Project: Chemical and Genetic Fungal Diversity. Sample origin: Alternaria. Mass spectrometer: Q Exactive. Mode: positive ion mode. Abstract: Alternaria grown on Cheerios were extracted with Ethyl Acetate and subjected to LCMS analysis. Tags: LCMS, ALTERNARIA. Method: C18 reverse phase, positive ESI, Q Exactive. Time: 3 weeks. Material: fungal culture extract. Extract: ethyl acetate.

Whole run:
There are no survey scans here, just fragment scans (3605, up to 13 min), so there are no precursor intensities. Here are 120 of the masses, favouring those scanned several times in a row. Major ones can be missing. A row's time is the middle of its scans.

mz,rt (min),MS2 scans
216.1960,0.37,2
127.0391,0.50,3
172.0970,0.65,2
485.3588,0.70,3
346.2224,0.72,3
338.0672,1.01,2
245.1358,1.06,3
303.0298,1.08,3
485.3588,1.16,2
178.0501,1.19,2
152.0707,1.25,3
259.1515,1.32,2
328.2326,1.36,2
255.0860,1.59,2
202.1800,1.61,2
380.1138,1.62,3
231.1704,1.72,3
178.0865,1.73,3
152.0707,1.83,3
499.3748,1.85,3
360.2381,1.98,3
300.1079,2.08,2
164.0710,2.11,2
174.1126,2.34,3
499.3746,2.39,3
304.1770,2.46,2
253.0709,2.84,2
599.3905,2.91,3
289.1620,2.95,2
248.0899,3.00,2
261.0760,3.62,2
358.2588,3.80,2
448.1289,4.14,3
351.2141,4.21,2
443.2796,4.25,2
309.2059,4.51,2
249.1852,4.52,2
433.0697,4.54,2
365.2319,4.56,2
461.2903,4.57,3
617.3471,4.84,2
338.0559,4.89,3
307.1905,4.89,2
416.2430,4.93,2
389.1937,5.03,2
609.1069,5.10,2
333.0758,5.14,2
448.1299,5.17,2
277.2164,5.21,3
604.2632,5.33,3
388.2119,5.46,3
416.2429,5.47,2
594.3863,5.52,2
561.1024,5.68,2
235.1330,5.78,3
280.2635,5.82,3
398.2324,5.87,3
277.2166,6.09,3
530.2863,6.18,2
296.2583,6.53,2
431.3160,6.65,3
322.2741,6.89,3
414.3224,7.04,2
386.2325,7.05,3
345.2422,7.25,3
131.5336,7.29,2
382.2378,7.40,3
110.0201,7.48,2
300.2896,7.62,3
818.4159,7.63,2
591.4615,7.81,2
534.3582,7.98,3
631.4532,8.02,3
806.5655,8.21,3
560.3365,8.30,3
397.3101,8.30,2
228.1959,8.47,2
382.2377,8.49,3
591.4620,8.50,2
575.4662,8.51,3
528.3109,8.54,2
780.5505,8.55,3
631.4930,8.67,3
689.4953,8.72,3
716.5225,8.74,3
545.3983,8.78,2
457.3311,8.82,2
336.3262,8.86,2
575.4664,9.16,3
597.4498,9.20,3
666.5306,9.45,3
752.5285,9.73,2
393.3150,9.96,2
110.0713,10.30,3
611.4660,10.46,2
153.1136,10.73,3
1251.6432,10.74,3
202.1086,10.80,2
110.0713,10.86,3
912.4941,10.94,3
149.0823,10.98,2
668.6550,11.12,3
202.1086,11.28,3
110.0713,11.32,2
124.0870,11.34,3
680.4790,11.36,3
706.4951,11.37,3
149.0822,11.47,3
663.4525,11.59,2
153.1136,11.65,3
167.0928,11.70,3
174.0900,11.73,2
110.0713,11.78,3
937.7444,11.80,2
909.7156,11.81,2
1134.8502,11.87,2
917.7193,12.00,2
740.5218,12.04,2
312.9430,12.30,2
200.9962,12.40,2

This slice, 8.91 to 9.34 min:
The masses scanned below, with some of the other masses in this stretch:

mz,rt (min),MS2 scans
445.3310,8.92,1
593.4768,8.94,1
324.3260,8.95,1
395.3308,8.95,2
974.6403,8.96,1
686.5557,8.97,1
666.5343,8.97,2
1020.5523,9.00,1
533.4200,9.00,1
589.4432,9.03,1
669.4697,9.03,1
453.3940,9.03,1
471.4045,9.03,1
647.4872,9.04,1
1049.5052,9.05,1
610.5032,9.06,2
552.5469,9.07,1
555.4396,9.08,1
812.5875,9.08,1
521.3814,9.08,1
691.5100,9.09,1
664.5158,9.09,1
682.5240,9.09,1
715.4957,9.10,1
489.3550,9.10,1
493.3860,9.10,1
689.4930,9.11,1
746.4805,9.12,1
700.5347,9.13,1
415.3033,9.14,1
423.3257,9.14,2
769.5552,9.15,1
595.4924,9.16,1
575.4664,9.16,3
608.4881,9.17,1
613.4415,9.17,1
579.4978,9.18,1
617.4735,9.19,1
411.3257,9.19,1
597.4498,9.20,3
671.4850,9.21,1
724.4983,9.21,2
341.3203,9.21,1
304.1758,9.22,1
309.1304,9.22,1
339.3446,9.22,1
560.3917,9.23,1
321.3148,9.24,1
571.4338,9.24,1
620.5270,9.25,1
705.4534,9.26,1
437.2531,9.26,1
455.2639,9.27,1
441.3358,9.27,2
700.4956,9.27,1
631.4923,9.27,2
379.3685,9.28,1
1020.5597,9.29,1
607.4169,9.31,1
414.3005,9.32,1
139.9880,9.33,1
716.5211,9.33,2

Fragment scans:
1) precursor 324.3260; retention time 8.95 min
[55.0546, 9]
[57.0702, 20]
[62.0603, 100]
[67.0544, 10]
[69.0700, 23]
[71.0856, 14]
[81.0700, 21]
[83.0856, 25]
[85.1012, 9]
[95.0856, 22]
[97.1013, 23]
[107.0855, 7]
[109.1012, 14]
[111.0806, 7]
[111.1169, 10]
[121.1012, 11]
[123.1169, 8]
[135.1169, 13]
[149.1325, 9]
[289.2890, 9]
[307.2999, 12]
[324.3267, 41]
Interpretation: Assigned ions: 97.1013 C7H13+, 95.0856 C7H11+, 83.0856 C6H11+, 81.0700 C6H9+, 69.0700 C5H9+, 62.0603 C2H8NO+. Ion formula C21H42NO+; adduct and structure open.

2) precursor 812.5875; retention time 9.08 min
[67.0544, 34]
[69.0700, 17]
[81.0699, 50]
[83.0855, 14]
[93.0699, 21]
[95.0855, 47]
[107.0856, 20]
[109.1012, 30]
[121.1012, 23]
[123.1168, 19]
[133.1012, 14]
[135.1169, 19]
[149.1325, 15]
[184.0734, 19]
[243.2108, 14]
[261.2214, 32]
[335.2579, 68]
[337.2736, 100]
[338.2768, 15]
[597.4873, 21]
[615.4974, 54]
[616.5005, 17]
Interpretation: Low-mass fragments fit 109.1012 C8H13+, 95.0855 C7H11+, 93.0699 C7H9+, 81.0699 C6H9+, 67.0544 C5H7+. Formula: undetermined. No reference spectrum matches.

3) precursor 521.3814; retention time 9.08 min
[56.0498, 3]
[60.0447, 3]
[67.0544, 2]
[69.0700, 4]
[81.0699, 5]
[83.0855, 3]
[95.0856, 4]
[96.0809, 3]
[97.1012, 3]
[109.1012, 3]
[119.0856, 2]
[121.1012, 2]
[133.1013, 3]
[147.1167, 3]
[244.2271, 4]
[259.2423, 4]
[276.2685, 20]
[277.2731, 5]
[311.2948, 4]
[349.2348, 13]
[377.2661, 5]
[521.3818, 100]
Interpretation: Low-mass fragments fit 147.1167 C11H15+, 95.0856 C7H11+, 81.0699 C6H9+, 69.0700 C5H9+, 60.0447 C2H6NO+. Formula: undetermined. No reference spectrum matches.

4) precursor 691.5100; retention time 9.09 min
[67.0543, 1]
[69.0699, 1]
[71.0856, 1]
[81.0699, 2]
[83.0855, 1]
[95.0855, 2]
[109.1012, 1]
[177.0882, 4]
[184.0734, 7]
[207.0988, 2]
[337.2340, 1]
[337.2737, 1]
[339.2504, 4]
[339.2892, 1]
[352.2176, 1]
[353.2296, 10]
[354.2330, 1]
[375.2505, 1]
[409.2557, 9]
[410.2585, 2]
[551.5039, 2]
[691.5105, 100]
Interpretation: Low-mass fragments fit 95.0855 C7H11+, 83.0855 C6H11+, 81.0699 C6H9+, 71.0856 C5H11+, 67.0543 C5H7+. Tentative formulas, best first: C39H72NaO8+, score 0.09. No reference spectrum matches.

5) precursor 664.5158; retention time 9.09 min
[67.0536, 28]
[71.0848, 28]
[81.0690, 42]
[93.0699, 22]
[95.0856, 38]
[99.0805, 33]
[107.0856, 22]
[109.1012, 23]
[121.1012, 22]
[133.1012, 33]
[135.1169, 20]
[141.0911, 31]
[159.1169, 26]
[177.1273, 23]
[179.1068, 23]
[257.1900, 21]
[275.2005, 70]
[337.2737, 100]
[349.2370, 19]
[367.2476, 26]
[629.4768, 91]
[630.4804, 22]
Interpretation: Low-mass fragments fit 159.1169 C12H15+, 141.0911 C8H13O2+, 133.1012 C10H13+, 99.0805 C6H11O+, 95.0856 C7H11+. Tentative formulas, best first: C39H70NO7+, score 0.22. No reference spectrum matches. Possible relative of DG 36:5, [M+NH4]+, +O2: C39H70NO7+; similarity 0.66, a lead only.

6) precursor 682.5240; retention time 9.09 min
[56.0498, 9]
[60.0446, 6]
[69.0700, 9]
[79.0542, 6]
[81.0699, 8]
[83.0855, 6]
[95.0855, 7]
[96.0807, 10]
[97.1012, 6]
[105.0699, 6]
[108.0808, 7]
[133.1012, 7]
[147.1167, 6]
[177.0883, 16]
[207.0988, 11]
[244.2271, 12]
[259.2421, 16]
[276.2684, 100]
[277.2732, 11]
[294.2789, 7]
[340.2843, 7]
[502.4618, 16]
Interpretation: Losses from the precursor: C6H12O6 to 502.4618. Peaks explained: 502.4618 C33H60NO2+, 276.2684 C19H34N+, 259.2421 C19H31+, 244.2271 C14H30NO2+, 96.0807 C6H10N+, 69.0700 C5H9+. C39H72NO8+; most likely C39H73NO9 as [M+H-H2O]+. No structure assigned. Likely class: Sphingolipids.

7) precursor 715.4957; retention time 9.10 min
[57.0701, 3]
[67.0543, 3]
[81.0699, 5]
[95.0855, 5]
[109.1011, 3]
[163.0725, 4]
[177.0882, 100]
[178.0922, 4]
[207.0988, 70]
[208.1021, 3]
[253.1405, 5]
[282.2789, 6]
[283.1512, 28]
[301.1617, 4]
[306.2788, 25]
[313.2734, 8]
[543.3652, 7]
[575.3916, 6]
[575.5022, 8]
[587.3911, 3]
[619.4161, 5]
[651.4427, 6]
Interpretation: Low-mass fragments fit 95.0855 C7H11+, 81.0699 C6H9+. Formula: undetermined. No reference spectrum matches.

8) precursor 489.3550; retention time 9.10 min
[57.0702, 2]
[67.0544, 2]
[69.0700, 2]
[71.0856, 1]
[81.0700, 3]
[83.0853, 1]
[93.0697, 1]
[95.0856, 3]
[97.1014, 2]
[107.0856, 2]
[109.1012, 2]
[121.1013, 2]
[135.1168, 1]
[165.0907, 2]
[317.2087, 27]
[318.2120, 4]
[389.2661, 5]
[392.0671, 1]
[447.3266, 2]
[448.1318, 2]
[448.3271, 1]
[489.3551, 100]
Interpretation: Ion formula C28H50NaO5+; adduct and structure open. This ion alone may not settle the call.

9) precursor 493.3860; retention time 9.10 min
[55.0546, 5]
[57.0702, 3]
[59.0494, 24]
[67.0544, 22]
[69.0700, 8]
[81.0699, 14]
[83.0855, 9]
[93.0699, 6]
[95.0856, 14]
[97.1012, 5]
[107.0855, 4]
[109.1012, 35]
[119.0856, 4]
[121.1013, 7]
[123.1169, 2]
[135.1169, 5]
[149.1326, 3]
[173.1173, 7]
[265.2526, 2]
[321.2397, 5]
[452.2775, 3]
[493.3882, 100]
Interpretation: Low-mass fragments fit 109.1012 C8H13+, 95.0856 C7H11+, 81.0699 C6H9+, 67.0544 C5H7+, 59.0494 C3H7O+. Tentative formulas, best first: C28H54NaO5+, score 0.11. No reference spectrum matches.

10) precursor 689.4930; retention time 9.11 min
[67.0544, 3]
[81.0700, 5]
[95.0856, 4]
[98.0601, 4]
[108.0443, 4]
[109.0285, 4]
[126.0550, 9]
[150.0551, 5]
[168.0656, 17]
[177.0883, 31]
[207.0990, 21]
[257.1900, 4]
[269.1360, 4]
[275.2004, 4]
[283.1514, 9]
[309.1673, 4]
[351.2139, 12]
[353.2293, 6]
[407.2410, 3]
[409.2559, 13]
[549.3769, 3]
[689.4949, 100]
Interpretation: Low-mass fragments fit 168.0656 C8H10NO3+, 126.0550 C6H8NO2+, 109.0285 C6H5O2+, 95.0856 C7H11+, 81.0700 C6H9+. Formula: undetermined. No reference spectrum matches.

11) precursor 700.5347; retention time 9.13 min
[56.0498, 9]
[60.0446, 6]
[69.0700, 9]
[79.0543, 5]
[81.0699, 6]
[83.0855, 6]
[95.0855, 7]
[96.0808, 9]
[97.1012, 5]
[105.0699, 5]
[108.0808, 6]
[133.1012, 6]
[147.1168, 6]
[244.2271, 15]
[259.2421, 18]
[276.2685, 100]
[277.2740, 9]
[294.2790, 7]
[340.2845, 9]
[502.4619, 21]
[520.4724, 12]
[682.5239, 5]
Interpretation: Appears at about the same time as scan 6, and the two masses fit one molecule, C39H73NO9, as [M+H-H2O]+ there and [M+H]+ here. Losses from the precursor: C6H12O6 to 520.4724. Fragments: 520.4724 C33H62NO3+, 502.4619 C33H60NO2+, 340.2845 C20H38NO3+, 276.2685 C19H34N+, 259.2421 C19H31+, 244.2271 C14H30NO2+. Likely the lipid HexCer 33:2;O3 (C39H73NO9, [M+H]+).

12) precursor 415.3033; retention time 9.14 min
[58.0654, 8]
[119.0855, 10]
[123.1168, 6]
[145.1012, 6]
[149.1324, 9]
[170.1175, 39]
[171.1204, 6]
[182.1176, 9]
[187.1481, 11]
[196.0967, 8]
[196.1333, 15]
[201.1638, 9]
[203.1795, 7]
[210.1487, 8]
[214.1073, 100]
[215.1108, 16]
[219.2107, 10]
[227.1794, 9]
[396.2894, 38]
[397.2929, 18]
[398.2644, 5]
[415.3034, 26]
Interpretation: Best ion formula, uncertain: C26H40NO3+. What was isolated is the M+1 isotope of that ion.

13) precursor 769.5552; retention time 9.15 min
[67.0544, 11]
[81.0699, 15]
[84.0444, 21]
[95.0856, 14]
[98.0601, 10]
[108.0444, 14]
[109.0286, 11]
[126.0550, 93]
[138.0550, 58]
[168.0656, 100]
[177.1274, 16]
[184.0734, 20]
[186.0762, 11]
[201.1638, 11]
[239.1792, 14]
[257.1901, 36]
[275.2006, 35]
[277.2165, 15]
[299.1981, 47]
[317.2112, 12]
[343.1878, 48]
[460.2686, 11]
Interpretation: Low-mass fragments fit 168.0656 C8H10NO3+, 138.0550 C7H8NO2+, 126.0550 C6H8NO2+, 84.0444 C4H6NO+, 81.0699 C6H9+. Commonly read as 84.0444 (glutamate or glutamine fragment), though other structures fit. Formula: undetermined. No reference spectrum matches.

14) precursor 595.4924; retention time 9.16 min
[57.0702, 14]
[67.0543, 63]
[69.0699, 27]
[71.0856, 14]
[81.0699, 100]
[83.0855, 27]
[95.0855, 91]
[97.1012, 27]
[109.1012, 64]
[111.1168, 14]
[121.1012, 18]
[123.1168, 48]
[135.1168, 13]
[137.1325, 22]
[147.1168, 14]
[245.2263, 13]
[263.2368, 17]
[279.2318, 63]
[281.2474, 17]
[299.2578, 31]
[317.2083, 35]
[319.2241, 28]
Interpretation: Fragments: 279.2318 C18H31O2+, 109.1012 C8H13+, 95.0855 C7H11+, 81.0699 C6H9+. Best ion formula, uncertain: C36H67O6+.

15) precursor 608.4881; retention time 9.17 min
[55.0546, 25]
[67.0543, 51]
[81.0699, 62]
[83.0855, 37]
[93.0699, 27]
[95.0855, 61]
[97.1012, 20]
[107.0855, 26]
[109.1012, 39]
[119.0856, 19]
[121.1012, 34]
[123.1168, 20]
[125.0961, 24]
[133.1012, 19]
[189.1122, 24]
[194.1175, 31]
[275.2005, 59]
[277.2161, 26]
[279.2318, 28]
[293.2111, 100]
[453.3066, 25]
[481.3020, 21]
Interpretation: Best ion formula, uncertain: C36H66NO6+. This ion alone may not settle the call.

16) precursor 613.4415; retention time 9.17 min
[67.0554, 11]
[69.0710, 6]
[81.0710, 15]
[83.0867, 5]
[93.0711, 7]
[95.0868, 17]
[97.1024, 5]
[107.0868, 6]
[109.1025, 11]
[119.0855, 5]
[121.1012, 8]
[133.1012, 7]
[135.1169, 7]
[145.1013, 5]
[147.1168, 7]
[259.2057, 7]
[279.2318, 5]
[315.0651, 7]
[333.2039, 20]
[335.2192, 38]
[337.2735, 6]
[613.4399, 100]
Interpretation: Low-mass fragments fit 147.1168 C11H15+, 145.1013 C11H13+, 135.1169 C10H15+, 133.1012 C10H13+, 119.0855 C9H11+. Formula: undetermined. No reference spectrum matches.

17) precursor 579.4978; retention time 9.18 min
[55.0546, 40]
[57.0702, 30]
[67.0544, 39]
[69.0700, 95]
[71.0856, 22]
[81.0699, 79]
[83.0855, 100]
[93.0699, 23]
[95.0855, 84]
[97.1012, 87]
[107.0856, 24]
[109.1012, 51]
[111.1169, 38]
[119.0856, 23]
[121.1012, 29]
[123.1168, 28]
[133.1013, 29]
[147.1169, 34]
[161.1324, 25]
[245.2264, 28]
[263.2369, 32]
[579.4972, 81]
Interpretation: Tentative formulas, best first: C36H67O5+, score 0.90. Assuming C36H67O5+: fragments: 97.1012 C7H13+, 83.0855 C6H11+, 69.0700 C5H9+. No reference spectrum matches.

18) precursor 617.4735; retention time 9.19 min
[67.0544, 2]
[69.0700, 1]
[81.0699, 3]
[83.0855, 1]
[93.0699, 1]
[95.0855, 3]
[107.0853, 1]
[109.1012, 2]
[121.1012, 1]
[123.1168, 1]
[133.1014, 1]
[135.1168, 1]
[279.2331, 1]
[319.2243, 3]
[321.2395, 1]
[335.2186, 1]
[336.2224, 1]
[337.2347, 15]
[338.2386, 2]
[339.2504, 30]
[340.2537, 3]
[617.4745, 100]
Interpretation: Peaks explained: 339.2504 C18H36NaO4+, 337.2347 C18H34NaO4+. Best ion formula, uncertain: C36H66NaO6+.

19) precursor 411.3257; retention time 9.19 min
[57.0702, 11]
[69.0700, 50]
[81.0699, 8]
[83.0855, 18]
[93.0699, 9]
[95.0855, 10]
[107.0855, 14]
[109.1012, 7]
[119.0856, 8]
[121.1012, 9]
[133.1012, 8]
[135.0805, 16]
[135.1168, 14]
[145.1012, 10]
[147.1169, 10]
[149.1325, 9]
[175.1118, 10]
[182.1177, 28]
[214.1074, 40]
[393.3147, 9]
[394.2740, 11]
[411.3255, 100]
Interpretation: Losses from the precursor: H2O to 393.3147. Ion formula C28H43O2+; adduct and structure open. Likely class: Steroids and steroid derivatives. This scan alone may not settle the call.
Chance of each structure for C28H44O3 [M+H-H2O]+: Ergosterol peroxide, CC(C)C(C)C=CC(C)C1CCC2C1(C)CCC1C23C=CC2(CC(O)CCC12C)OO3 (8%) | CC(C)C(C)C=CC(C)C1CCC2C(=CC3OOCC4=C3CC(O)CC4)CCCC21C (4%) | something else (88%)

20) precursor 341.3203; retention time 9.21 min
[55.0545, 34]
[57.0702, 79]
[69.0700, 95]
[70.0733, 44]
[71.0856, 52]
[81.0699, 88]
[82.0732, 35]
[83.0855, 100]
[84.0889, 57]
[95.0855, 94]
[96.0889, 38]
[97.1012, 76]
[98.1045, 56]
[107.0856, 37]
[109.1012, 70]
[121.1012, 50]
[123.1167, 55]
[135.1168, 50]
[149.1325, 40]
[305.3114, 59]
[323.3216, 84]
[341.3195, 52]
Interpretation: Ion formula C25H41+; adduct and structure open. This scan alone may not settle the call.

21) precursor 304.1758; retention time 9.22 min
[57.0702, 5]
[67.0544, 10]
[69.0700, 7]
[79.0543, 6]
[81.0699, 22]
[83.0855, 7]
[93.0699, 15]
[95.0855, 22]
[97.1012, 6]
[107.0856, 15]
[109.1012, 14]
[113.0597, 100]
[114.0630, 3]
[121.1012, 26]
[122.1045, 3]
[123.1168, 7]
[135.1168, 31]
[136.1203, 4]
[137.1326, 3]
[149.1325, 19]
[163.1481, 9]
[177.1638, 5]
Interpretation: Fragments: 135.1168 C10H15+, 113.0597 C6H9O2+. Tentatively C=C(C)C(=O)OCCOCCOCCOC(=O)C(=C)C (C14H22O6, [M+NH4]+). Likely class: Carboxylic acids and derivatives.
Chance of each structure for C14H22O6 [M+NH4]+: C=C(C)C(=O)OCCOCCOCCOC(=O)C(=C)C (68%) | something else (32%)

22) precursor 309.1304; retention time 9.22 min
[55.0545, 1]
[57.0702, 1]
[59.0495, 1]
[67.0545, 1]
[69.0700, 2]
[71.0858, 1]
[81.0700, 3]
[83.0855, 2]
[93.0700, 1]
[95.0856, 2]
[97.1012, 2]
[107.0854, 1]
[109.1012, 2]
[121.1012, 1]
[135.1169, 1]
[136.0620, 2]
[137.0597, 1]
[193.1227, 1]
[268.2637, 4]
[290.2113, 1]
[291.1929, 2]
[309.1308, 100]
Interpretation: Fragments: 109.1012 C8H13+, 97.1012 C7H13+, 95.0856 C7H11+, 83.0855 C6H11+, 81.0700 C6H9+, 69.0700 C5H9+. C14H22NaO6+; most likely C14H22O6 as [M+Na]+. No structure assigned.

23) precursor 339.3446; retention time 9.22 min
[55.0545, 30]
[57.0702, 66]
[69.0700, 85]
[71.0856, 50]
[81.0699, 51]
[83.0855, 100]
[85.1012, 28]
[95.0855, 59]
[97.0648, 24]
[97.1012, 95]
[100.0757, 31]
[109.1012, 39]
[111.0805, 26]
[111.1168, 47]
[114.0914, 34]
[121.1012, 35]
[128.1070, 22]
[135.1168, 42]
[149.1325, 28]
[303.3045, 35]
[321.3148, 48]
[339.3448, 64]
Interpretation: C22H44NO+; most likely C22H43NO as [M+H]+. No structure assigned. What was isolated is the M+1 isotope of that ion.

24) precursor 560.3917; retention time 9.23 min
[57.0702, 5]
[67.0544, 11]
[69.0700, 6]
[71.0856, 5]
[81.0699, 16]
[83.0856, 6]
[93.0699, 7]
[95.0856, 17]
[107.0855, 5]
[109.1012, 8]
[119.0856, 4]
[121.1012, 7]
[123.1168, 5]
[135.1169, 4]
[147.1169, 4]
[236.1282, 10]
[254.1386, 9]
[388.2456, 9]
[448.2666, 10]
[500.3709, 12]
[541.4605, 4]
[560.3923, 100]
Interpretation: Losses from the precursor: C2H4O2 to 500.3709. C31H55NNaO6+; most likely C31H55NO6 as [M+Na]+. No structure assigned. This scan alone may not settle the call.

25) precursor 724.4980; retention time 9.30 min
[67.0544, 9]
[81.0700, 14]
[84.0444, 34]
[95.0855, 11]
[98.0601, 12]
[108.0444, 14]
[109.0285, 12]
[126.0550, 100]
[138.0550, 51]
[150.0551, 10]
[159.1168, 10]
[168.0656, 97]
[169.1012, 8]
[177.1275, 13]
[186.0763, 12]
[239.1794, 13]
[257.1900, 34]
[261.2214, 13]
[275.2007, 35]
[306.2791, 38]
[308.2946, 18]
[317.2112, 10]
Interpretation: Low-mass fragments fit 168.0656 C8H10NO3+, 138.0550 C7H8NO2+, 126.0550 C6H8NO2+, 84.0444 C4H6NO+, 81.0700 C6H9+. Commonly read as 84.0444 (glutamate or glutamine fragment), though other structures fit. Formula: undetermined. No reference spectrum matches.

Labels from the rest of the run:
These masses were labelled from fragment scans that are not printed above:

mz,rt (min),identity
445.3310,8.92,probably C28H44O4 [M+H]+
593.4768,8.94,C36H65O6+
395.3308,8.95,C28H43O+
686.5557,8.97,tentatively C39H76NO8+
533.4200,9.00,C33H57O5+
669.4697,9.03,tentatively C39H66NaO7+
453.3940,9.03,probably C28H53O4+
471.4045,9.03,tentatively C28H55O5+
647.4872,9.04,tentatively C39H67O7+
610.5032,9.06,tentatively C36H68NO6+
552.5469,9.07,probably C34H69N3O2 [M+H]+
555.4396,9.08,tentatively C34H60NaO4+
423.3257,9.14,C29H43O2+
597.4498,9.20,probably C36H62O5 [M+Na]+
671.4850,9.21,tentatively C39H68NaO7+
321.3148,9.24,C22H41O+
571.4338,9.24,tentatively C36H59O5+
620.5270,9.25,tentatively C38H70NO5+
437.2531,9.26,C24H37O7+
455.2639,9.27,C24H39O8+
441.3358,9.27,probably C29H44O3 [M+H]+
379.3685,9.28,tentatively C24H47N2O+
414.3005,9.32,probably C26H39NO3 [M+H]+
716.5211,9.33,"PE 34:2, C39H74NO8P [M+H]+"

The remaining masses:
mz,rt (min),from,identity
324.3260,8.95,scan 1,C21H42NO+
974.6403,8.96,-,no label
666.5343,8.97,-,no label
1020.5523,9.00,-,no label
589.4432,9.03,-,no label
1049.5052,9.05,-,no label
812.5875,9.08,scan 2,no label
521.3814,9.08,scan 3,no label
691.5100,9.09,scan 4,no label
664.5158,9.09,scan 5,no label
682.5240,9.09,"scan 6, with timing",probably [M+H-H2O]+ of the molecule that gives 700.5347 (likely HexCer 33:2;O3)
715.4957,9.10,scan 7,no label
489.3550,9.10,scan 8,probably C28H50NaO5+
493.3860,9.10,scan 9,no label
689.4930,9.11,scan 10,no label
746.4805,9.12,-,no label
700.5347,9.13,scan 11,"likely HexCer 33:2;O3, C39H73NO9 [M+H]+"
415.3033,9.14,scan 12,perhaps an isotope peak of C26H40NO3+
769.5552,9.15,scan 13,no label
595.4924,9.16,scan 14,tentatively C36H67O6+
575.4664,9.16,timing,probably [M+H]+ of the molecule that gives 597.4498 (C36H62O5)
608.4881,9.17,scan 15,tentatively C36H66NO6+
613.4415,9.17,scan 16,no label
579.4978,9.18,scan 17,no label
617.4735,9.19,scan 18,tentatively C36H66NaO6+
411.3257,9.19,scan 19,probably C28H43O2+
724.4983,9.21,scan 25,no label
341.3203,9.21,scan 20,probably C25H41+
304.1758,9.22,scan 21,"tentatively C=C(C)C(=O)OCCOCCOCCOC(=O)C(=C)C, C14H22O6 [M+NH4]+, usually a lab contaminant"
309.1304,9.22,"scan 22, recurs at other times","probably C14H22O6 [M+Na]+ (perhaps background, or a peak's tail)"
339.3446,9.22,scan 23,perhaps an isotope peak of C22H44NO+
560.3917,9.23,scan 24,probably C31H55NO6 [M+Na]+
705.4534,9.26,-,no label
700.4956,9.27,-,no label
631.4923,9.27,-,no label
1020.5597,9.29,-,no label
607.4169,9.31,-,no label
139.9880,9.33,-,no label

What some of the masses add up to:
- At 9.13 min, 2 masses probably come from one molecule, likely HexCer 33:2;O3 (C39H73NO9): 700.5347 [M+H]+ and 682.5240 [M+H-H2O]+.
- At 9.20 min, 2 masses probably come from one molecule, C36H62O5: 597.4498 [M+Na]+ and 575.4664 [M+H]+.